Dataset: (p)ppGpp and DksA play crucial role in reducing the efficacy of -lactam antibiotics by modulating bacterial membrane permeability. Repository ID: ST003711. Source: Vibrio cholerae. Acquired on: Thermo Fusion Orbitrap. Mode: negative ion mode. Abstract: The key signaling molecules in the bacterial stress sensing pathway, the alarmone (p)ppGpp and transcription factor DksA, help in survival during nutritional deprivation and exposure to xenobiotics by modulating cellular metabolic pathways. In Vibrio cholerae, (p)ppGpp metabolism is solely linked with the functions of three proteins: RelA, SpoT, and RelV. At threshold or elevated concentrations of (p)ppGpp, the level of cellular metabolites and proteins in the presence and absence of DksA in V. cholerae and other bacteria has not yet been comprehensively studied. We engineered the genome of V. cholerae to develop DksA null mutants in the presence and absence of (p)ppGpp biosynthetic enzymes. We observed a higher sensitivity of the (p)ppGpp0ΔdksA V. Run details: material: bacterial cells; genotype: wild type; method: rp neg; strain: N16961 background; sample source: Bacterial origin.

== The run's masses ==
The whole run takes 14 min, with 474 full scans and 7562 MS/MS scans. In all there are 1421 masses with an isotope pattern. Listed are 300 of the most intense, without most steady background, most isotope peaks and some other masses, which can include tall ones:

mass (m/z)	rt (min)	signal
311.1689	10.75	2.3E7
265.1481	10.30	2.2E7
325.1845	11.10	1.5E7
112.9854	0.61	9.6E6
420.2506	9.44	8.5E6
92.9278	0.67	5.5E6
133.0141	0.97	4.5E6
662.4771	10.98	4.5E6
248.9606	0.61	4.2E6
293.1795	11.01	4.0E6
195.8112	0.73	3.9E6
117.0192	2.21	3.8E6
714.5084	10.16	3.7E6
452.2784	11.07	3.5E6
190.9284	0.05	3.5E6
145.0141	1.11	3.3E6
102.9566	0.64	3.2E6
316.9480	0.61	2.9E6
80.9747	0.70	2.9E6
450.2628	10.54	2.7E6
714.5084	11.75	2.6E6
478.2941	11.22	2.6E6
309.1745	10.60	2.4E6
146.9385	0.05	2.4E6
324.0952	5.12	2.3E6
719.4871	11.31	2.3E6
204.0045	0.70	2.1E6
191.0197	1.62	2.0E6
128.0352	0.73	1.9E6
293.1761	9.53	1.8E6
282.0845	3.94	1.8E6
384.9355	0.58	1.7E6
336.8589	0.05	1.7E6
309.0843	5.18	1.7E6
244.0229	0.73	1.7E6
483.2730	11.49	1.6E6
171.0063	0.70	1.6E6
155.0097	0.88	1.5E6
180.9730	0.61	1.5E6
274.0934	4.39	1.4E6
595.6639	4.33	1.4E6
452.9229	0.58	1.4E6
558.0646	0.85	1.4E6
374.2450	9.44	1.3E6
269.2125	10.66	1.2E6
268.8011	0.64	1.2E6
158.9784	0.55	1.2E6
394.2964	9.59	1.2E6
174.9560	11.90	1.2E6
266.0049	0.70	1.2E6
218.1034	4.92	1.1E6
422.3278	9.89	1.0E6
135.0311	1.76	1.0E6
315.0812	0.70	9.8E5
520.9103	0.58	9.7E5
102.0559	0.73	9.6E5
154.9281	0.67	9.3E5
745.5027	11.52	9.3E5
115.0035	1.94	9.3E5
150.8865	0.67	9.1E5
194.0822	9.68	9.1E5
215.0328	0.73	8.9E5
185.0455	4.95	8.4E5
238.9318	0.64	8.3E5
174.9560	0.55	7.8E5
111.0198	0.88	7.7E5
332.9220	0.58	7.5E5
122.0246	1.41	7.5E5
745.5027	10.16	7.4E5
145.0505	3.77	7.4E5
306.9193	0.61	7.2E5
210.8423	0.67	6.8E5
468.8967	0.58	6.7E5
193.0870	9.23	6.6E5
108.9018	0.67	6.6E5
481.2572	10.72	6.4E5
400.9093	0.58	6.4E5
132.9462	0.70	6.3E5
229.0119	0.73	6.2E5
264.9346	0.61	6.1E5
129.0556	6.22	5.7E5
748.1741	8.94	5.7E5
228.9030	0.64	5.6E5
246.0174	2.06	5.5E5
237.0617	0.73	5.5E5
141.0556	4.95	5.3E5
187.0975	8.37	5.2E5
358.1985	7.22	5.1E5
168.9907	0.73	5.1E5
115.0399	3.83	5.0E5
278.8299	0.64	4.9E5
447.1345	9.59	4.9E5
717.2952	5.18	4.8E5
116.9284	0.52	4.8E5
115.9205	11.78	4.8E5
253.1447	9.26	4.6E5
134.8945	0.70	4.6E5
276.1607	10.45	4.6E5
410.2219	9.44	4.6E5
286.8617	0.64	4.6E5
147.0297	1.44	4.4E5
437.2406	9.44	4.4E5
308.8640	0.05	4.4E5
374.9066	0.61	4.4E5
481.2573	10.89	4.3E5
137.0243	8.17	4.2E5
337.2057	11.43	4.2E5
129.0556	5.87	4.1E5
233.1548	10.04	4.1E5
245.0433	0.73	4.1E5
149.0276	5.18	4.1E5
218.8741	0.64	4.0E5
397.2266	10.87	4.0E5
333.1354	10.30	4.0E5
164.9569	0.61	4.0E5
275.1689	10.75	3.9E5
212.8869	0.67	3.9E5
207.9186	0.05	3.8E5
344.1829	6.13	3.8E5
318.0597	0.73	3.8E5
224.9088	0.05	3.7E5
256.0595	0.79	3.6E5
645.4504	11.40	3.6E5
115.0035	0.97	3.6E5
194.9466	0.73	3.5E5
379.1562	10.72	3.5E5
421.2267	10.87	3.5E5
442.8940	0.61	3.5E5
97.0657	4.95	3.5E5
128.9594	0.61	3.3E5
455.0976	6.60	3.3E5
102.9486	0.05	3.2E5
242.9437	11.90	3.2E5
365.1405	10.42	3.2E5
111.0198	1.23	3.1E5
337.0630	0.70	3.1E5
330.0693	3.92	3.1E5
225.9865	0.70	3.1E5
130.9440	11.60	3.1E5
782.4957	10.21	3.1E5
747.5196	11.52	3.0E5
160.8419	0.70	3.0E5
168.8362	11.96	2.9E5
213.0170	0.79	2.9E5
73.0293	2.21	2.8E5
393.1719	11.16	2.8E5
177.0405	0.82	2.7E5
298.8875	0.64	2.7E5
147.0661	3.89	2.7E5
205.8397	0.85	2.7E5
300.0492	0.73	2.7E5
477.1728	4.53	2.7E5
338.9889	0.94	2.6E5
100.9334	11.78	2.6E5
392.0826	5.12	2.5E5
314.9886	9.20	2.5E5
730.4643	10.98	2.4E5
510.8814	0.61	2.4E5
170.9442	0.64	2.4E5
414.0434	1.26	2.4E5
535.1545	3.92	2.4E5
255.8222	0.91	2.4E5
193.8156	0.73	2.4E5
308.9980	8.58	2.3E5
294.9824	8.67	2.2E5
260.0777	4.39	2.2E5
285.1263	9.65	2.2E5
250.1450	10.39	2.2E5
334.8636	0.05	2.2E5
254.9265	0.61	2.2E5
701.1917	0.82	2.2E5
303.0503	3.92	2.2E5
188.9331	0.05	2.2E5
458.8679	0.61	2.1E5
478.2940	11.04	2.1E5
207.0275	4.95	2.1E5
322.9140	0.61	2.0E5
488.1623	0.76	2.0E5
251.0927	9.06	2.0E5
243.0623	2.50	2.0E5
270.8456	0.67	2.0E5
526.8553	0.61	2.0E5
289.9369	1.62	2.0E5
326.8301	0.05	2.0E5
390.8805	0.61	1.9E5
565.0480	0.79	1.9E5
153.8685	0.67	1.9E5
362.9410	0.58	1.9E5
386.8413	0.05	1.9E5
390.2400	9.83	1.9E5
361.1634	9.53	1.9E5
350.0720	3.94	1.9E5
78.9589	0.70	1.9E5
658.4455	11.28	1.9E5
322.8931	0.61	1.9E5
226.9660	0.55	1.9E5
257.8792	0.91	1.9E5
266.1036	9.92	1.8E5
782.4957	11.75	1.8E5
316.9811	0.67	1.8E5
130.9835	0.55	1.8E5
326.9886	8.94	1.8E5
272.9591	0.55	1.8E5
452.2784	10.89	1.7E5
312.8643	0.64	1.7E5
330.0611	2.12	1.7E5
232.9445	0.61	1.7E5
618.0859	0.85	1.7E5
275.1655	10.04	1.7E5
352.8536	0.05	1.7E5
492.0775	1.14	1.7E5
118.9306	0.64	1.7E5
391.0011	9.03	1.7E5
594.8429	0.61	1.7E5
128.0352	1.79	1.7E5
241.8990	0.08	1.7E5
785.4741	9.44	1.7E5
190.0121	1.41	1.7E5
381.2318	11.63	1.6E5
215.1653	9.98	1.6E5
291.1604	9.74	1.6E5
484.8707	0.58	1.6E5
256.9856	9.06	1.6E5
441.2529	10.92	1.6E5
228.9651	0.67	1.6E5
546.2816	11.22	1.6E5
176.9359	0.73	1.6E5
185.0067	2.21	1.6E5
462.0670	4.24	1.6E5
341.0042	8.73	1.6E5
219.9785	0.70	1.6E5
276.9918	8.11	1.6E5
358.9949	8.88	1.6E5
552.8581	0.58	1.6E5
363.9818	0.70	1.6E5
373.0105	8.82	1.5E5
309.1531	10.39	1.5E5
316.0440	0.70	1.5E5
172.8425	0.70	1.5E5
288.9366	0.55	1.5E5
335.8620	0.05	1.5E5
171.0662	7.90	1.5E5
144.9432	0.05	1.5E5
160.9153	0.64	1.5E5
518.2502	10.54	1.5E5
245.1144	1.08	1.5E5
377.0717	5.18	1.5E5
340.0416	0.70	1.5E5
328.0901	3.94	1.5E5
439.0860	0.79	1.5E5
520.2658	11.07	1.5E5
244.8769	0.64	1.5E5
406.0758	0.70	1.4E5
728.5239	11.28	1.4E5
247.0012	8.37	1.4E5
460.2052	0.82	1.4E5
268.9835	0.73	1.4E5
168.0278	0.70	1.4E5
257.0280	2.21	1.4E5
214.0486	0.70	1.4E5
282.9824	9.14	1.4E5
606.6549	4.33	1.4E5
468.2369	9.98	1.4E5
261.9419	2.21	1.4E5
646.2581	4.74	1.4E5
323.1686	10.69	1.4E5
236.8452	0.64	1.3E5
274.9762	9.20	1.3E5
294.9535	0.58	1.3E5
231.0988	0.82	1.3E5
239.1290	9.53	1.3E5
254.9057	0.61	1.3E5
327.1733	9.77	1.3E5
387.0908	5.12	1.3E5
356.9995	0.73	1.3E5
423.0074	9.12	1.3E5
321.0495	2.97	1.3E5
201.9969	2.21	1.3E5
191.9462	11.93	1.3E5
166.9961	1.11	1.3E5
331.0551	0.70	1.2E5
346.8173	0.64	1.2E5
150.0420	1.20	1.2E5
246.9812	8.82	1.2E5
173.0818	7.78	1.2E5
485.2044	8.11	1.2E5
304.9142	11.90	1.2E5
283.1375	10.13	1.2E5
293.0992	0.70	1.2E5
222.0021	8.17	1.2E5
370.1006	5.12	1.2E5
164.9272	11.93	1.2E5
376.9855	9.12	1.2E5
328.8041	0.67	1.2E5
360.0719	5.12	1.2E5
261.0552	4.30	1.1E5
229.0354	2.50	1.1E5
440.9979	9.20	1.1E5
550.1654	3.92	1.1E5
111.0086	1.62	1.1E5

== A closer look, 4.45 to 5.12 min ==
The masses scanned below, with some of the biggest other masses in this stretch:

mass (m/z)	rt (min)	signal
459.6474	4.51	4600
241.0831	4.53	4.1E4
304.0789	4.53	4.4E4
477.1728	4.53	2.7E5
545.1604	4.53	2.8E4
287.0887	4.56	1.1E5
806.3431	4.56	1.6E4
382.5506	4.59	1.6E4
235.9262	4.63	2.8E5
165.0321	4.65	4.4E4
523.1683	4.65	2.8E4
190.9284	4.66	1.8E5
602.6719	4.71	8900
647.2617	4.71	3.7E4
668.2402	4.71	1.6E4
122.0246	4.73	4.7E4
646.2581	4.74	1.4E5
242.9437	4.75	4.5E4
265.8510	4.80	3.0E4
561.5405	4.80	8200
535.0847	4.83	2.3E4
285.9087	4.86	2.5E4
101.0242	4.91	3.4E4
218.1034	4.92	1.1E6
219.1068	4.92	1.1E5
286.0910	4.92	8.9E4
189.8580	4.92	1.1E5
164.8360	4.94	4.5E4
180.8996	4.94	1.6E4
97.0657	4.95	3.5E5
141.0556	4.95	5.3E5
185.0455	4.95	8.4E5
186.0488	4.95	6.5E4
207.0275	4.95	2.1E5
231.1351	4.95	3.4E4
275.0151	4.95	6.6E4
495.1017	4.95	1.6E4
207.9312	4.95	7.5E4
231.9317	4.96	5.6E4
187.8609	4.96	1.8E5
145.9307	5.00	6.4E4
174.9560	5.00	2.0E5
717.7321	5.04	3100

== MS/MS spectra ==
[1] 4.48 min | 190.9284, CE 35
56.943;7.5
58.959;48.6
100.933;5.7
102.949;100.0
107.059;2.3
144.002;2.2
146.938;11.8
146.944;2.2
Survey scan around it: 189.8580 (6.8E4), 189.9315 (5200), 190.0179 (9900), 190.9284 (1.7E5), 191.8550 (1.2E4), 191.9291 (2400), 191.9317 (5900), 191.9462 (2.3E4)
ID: Likely inorganic or metal-containing ion. Estimated probability 0.80.

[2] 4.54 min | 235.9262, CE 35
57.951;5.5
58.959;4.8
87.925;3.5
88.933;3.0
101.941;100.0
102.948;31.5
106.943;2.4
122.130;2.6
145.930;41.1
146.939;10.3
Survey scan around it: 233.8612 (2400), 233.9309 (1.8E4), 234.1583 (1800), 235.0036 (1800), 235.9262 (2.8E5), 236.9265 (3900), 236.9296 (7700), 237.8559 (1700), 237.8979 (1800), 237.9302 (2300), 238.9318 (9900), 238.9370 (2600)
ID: Likely inorganic or metal-containing ion. Estimated probability 0.80.

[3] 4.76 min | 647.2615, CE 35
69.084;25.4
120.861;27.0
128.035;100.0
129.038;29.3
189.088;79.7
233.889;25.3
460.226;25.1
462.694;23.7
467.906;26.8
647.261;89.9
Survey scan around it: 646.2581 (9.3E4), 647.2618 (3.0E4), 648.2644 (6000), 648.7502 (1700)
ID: C26H40N5O14-; most likely C26H41N5O14 as [M-H]-. No structure assigned. Estimated probability 0.84. Likely class: Carboxylic acids and derivatives. What was isolated is the M+1 isotope of that ion.

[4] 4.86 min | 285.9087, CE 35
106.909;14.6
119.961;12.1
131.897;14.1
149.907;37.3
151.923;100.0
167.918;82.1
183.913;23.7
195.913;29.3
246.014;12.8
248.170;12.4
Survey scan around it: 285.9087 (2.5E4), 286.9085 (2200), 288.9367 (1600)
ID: Likely inorganic or metal-containing ion. Estimated probability 0.80.

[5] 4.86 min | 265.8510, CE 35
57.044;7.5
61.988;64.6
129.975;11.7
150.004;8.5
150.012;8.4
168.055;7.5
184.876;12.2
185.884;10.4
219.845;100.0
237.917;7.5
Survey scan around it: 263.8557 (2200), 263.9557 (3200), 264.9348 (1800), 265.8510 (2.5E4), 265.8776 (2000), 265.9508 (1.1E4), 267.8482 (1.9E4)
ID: Likely inorganic or metal-containing ion. Estimated probability 0.80.

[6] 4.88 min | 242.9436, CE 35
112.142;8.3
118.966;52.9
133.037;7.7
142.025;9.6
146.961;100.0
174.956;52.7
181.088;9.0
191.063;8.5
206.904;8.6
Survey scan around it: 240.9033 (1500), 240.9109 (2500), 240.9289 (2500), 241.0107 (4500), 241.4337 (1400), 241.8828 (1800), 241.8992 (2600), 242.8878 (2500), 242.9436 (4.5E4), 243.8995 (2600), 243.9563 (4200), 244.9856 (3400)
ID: Likely inorganic or metal-containing ion. Estimated probability 0.80.

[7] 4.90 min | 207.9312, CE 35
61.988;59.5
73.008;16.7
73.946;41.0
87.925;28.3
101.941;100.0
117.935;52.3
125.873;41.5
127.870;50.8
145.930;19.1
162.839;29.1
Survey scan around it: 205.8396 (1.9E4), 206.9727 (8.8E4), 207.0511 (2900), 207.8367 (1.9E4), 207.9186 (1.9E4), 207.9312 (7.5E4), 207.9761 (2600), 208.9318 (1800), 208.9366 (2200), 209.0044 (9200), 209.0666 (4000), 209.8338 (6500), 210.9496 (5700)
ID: Likely inorganic or metal-containing ion. Estimated probability 0.80.

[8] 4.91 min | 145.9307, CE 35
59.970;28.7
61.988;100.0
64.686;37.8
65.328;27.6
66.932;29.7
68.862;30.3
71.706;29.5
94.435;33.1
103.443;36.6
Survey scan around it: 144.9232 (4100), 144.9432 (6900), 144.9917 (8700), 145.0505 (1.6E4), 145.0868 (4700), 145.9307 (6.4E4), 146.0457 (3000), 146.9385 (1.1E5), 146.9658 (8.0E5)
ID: Likely inorganic or metal-containing ion. A better scan would help confirm this. Estimated probability 0.78.

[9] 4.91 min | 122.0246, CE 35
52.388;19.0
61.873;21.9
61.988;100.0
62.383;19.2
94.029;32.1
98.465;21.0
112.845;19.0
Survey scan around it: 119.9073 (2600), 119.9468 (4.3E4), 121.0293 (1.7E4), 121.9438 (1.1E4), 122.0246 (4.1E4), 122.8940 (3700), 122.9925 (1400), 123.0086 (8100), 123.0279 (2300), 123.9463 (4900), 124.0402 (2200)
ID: Ion formula C6H4NO2-; adduct and structure open. A better scan would help confirm this. Much of the strong signal is not assigned to this ion.

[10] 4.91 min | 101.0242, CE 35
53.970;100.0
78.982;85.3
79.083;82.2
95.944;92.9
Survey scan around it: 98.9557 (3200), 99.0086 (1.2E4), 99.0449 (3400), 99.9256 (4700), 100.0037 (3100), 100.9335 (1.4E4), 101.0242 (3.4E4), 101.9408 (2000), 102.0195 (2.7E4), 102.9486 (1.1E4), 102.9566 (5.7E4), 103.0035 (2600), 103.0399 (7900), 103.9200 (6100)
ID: Tentative composition C4H5O3-. May be an in-source fragment. Much of the strong signal is not assigned to this ion.

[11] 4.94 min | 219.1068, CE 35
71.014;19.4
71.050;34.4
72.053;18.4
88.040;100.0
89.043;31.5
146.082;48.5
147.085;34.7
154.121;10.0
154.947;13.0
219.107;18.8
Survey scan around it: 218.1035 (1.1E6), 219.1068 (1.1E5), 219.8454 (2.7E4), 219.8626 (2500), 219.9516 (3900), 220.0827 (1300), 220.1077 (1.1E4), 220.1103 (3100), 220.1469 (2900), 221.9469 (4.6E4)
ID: C9H16NO5-; most likely C9H17NO5 as [M-H]-. No structure assigned. Estimated probability 0.71. Likely class: Carboxylic acids and derivatives. What was isolated is the M+1 isotope of that ion.

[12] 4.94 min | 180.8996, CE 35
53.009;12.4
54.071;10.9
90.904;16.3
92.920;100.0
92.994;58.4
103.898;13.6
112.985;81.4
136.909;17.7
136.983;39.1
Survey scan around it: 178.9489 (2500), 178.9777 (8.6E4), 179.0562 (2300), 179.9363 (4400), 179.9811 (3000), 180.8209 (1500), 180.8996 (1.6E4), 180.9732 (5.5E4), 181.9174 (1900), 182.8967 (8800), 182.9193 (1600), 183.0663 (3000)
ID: Likely inorganic or metal-containing ion. Estimated probability 0.80. The spectrum may be mixed.

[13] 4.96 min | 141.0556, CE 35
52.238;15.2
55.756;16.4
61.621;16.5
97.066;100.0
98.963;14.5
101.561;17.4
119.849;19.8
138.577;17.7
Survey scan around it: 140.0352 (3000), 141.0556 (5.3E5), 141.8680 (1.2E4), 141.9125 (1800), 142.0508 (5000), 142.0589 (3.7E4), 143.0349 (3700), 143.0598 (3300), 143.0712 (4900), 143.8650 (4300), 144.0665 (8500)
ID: C7H9O3-; most likely C7H10O3 as [M-H]-. No structure assigned. Much of the strong signal is not assigned to this ion.

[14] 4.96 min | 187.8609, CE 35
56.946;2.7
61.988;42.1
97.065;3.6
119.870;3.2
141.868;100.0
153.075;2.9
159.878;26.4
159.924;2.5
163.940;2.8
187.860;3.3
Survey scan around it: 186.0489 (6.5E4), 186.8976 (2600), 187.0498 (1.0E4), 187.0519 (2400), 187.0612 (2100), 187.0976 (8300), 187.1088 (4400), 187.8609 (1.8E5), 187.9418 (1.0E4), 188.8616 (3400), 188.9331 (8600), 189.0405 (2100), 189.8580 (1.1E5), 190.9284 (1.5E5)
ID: Likely inorganic or metal-containing ion. A better scan would help confirm this. Estimated probability 0.78.

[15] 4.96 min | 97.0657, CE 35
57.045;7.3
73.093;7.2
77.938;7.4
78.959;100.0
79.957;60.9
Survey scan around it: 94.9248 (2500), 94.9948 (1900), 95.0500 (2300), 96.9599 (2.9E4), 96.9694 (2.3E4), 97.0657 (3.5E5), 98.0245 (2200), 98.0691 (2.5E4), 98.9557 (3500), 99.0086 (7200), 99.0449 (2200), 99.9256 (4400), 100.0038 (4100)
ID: Elutes with scan 13, which has this ion among its fragments, so it may be a piece broken off in the ion source. From this scan alone: Tentative composition C6H9O-. May be an in-source fragment. Much of the strong signal is not assigned to this ion.

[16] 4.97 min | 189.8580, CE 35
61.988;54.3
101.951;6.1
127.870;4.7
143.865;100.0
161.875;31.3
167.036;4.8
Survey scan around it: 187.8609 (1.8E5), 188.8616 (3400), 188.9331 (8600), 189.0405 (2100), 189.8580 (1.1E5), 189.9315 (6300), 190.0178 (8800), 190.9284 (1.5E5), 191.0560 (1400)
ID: Likely inorganic or metal-containing ion. A better scan would help confirm this. Estimated probability 0.78.

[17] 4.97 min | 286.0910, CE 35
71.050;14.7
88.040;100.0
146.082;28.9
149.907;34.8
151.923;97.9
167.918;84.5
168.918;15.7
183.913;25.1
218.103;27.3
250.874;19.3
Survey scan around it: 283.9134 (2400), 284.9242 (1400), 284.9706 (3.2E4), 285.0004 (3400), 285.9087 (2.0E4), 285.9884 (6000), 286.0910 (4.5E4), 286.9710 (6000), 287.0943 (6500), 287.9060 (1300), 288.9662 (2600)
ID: Tentative composition C10H17NNaO7-. This ion alone may not settle the call. Much of the strong signal is not assigned to this ion.

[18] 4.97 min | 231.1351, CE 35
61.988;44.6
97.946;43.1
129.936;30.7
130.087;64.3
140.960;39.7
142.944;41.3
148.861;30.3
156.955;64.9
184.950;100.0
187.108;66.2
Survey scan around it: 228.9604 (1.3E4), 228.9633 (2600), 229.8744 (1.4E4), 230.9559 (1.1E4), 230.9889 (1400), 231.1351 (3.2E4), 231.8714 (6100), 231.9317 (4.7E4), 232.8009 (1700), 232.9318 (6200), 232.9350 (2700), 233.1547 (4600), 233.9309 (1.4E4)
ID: Ion formula C10H19N2O4-; adduct and structure open. Much of the strong signal is not assigned to this ion.

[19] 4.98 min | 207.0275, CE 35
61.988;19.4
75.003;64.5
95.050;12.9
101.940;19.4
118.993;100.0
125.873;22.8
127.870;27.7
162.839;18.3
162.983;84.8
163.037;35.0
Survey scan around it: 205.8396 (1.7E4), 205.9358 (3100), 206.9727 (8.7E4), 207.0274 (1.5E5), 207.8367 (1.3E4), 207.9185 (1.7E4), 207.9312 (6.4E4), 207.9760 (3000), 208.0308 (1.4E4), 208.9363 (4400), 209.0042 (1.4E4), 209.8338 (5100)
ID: Ion formula C8H8NaO5-; adduct and structure open. This ion alone may not settle the call. Much of the strong signal is not assigned to this ion.

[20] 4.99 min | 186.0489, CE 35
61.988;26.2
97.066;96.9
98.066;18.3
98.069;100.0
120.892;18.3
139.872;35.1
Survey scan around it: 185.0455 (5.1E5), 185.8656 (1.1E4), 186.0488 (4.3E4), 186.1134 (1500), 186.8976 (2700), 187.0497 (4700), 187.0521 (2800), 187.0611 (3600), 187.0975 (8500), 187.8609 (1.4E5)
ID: Tentative composition C8H9O5-. What was isolated is the M+1 isotope of that ion.

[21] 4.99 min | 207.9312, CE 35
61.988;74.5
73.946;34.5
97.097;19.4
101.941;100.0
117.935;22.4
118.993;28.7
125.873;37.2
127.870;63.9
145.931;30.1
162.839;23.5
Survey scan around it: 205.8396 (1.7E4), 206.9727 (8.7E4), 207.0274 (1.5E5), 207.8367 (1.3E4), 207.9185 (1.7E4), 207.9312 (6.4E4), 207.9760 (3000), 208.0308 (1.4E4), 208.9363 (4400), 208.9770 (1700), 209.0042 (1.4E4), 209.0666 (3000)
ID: Likely inorganic or metal-containing ion. Estimated probability 0.80.

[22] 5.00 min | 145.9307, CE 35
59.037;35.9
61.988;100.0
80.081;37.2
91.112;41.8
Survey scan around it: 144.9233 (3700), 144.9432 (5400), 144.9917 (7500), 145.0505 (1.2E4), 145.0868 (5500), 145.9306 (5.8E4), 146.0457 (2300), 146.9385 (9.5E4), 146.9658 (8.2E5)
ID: Likely inorganic or metal-containing ion. A better scan would help confirm this. Estimated probability 0.78.

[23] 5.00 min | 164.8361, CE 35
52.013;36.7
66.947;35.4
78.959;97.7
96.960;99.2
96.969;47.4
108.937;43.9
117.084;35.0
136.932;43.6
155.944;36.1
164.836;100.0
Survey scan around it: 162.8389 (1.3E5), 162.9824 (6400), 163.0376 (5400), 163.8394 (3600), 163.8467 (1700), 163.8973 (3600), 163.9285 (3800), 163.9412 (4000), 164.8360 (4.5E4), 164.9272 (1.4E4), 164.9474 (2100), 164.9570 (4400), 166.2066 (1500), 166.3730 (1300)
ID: Likely inorganic or metal-containing ion. Estimated probability 0.80.

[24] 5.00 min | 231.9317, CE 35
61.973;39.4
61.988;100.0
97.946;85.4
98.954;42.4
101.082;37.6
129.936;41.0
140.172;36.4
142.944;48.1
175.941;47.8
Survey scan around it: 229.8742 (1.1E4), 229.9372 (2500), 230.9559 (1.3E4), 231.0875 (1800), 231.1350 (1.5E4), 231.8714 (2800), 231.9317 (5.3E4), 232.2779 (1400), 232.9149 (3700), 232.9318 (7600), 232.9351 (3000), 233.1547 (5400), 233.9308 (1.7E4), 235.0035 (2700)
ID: Likely inorganic or metal-containing ion. Estimated probability 0.80.

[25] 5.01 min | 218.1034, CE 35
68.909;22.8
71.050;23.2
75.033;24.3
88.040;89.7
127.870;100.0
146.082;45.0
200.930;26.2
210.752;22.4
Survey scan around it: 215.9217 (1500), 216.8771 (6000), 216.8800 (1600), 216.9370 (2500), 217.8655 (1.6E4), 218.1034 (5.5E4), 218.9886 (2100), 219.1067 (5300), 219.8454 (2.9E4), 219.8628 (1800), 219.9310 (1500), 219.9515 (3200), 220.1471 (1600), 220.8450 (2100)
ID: Ion formula C9H16NO5-; adduct and structure open. Estimated probability 1.00. Likely class: Organooxygen compounds.
Annotated peaks:
- 71.050 = C4H7O-
- 88.040 = C3H6NO2-
- 146.082 = C6H12NO3- (C3H4O2 lost)

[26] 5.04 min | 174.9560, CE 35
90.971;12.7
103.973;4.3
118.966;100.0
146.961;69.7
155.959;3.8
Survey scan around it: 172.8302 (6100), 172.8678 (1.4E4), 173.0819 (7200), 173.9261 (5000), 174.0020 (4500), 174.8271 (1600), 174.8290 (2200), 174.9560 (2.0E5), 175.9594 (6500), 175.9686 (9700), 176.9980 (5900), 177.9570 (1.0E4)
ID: Probably not a sample metabolite as such: calcium adduct ion, CaC3H3O6-. Estimated probability 0.89.

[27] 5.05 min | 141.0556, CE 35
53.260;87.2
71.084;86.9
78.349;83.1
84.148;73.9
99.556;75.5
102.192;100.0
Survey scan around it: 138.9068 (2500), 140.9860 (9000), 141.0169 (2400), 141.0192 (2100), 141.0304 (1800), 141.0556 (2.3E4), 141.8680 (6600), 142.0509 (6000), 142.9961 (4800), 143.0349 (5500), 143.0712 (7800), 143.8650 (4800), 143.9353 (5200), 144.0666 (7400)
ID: Tentative composition C7H9O3-. A better scan would help confirm this. Much of the strong signal is not assigned to this ion.

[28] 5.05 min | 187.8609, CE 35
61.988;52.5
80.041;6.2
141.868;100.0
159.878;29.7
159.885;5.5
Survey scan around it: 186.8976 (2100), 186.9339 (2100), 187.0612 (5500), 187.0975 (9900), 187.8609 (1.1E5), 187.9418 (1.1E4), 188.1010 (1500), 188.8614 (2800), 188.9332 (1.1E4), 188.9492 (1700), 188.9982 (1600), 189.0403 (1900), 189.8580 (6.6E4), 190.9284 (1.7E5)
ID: Likely inorganic or metal-containing ion. A better scan would help confirm this. Estimated probability 0.78.

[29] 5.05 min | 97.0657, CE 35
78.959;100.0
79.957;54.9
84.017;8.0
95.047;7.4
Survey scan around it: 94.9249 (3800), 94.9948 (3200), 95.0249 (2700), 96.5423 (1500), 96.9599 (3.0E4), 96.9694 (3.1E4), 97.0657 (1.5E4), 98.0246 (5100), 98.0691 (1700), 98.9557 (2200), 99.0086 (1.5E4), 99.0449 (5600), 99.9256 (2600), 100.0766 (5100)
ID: Comes out with scan 13, which has this ion among its fragments, so it may be a piece broken off in the ion source. From this scan alone: Tentative composition C6H9O-. May be an in-source fragment. Much of the strong signal is not assigned to this ion. The spectrum may be mixed.

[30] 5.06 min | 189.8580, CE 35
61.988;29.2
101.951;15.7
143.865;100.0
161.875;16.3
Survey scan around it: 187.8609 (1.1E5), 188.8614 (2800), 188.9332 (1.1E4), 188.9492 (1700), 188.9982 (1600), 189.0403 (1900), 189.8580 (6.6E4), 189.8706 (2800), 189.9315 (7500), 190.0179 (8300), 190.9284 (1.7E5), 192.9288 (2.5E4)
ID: Likely inorganic or metal-containing ion. A better scan would help confirm this. Estimated probability 0.78.

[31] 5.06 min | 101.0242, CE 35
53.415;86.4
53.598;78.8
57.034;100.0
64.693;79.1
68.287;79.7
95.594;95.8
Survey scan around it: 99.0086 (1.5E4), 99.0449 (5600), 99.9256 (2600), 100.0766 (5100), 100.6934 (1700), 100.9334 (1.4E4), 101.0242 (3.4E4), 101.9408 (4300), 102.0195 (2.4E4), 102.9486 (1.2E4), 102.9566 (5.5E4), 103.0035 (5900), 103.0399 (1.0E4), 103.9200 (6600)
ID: Tentative composition C4H5O3-. May be an in-source fragment. Much of the strong signal is not assigned to this ion.

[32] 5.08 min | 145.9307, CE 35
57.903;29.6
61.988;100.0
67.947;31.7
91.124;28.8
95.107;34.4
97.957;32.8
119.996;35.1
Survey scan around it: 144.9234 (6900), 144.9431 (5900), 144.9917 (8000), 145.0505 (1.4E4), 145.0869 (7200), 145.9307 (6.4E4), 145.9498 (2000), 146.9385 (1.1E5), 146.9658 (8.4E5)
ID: Likely inorganic or metal-containing ion. Estimated probability 0.65.

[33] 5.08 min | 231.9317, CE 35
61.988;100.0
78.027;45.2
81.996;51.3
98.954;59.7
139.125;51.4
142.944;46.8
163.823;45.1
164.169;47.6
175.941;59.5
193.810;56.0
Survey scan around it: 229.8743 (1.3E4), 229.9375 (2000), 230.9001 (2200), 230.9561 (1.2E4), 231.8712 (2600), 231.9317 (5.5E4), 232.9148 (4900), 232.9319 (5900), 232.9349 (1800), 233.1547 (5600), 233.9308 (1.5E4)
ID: Likely inorganic or metal-containing ion. A better scan would help confirm this. Estimated probability 0.78.

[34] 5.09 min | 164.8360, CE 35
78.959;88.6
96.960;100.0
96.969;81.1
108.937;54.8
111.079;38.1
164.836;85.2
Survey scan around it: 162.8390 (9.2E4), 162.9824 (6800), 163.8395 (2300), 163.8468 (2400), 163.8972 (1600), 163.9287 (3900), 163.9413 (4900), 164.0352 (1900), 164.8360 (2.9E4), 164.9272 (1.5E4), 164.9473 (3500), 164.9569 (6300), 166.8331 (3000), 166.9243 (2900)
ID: Likely inorganic or metal-containing ion. Estimated probability 0.65.

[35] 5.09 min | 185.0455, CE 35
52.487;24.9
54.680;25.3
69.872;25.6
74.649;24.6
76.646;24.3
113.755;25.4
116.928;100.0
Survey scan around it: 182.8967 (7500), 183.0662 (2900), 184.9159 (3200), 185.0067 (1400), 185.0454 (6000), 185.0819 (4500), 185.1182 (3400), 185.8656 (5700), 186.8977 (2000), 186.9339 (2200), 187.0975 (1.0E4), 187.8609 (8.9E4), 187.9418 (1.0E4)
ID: Tentative composition C8H9O5-. A better scan would help confirm this. Much of the strong signal is not assigned to this ion. The spectrum may be mixed.

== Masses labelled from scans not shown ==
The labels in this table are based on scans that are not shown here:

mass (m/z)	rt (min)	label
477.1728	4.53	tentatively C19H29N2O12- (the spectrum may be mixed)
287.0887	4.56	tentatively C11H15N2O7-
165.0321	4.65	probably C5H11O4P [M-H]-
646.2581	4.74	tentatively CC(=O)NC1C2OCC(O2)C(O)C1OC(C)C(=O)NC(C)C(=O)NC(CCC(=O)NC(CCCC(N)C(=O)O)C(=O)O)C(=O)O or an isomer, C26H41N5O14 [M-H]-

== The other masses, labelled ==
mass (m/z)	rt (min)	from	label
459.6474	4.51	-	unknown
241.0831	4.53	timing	probably [M-H]- of the molecule that gives 287.0887 (tentatively C10H14N2O5)
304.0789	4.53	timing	probably [M+NO3]- of the molecule that gives 287.0887 (tentatively C10H14N2O5)
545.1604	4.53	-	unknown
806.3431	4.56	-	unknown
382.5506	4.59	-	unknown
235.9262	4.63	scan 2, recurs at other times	probably an inorganic or metal-containing ion (perhaps background, or a peak's tail)
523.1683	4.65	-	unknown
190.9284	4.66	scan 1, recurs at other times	probably an inorganic or metal-containing ion (perhaps background, or a peak's tail)
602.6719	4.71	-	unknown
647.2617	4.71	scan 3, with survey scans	probably an isotope peak of 646.2581
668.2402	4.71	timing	probably [M+Na-2H]- of the molecule that gives 646.2581 (C26H41N5O14)
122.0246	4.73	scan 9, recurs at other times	probably C6H4NO2- (the spectrum may be mixed) (perhaps background, or a peak's tail)
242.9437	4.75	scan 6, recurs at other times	probably an inorganic or metal-containing ion (perhaps background, or a peak's tail)
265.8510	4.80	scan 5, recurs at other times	probably an inorganic or metal-containing ion (perhaps background, or a peak's tail)
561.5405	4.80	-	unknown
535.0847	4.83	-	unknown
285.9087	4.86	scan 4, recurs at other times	probably an inorganic or metal-containing ion (perhaps background, or a peak's tail)
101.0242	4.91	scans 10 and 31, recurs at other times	tentatively C4H5O3- (the spectrum may be mixed) (perhaps background, or a peak's tail)
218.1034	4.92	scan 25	C9H16NO5-
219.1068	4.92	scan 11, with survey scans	probably an isotope peak of 218.1034
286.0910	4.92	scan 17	tentatively C10H17NNaO7- (the spectrum may be mixed)
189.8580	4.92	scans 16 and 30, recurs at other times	probably an inorganic or metal-containing ion (perhaps background, or a peak's tail)
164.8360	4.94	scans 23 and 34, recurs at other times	probably an inorganic or metal-containing ion (perhaps background, or a peak's tail)
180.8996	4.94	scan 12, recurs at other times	probably an inorganic or metal-containing ion (perhaps background, or a peak's tail)
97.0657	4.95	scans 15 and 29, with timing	C6H9O-, probably an in-source fragment of the molecule that gives 141.0556 (C7H10O3)
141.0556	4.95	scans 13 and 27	probably C7H10O3 [M-H]- (the spectrum may be mixed)
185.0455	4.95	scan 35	tentatively C8H9O5- (the spectrum may be mixed)
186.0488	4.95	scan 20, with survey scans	probably an isotope peak of 185.0455
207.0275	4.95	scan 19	probably C8H8NaO5- (the spectrum may be mixed)
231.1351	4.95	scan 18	probably C10H19N2O4- (the spectrum may be mixed)
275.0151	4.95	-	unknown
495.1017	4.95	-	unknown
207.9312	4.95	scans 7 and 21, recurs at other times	probably an inorganic or metal-containing ion (perhaps background, or a peak's tail)
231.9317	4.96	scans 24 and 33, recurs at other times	probably an inorganic or metal-containing ion (perhaps background, or a peak's tail)
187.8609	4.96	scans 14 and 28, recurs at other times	probably an inorganic or metal-containing ion (perhaps background, or a peak's tail)
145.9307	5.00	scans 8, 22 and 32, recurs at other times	probably an inorganic or metal-containing ion (perhaps background, or a peak's tail)
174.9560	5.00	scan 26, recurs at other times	probably a calcium adduct ion (perhaps background, or a peak's tail)
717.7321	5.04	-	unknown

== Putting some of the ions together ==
- At 4.56 min, 3 masses probably come from one molecule, C10H14N2O5: 287.0887 [M+HCOO]-, 241.0831 [M-H]- and 304.0789 [M+NO3]-.
- At 4.74 min, 2 masses probably come from one molecule, tentatively CC(=O)NC1C2OCC(O2)C(O)C1OC(C)C(=O)NC(C)C(=O)NC(CCC(=O)NC(CCCC(N)C(=O)O)C(=O)O)C(=O)O or an isomer (C26H41N5O14): 646.2581 [M-H]- and 668.2402 [M+Na-2H]-.
- At 4.95 min, 2 masses probably come from one molecule, C7H10O3: 141.0556 [M-H]- and 97.0657 fragment.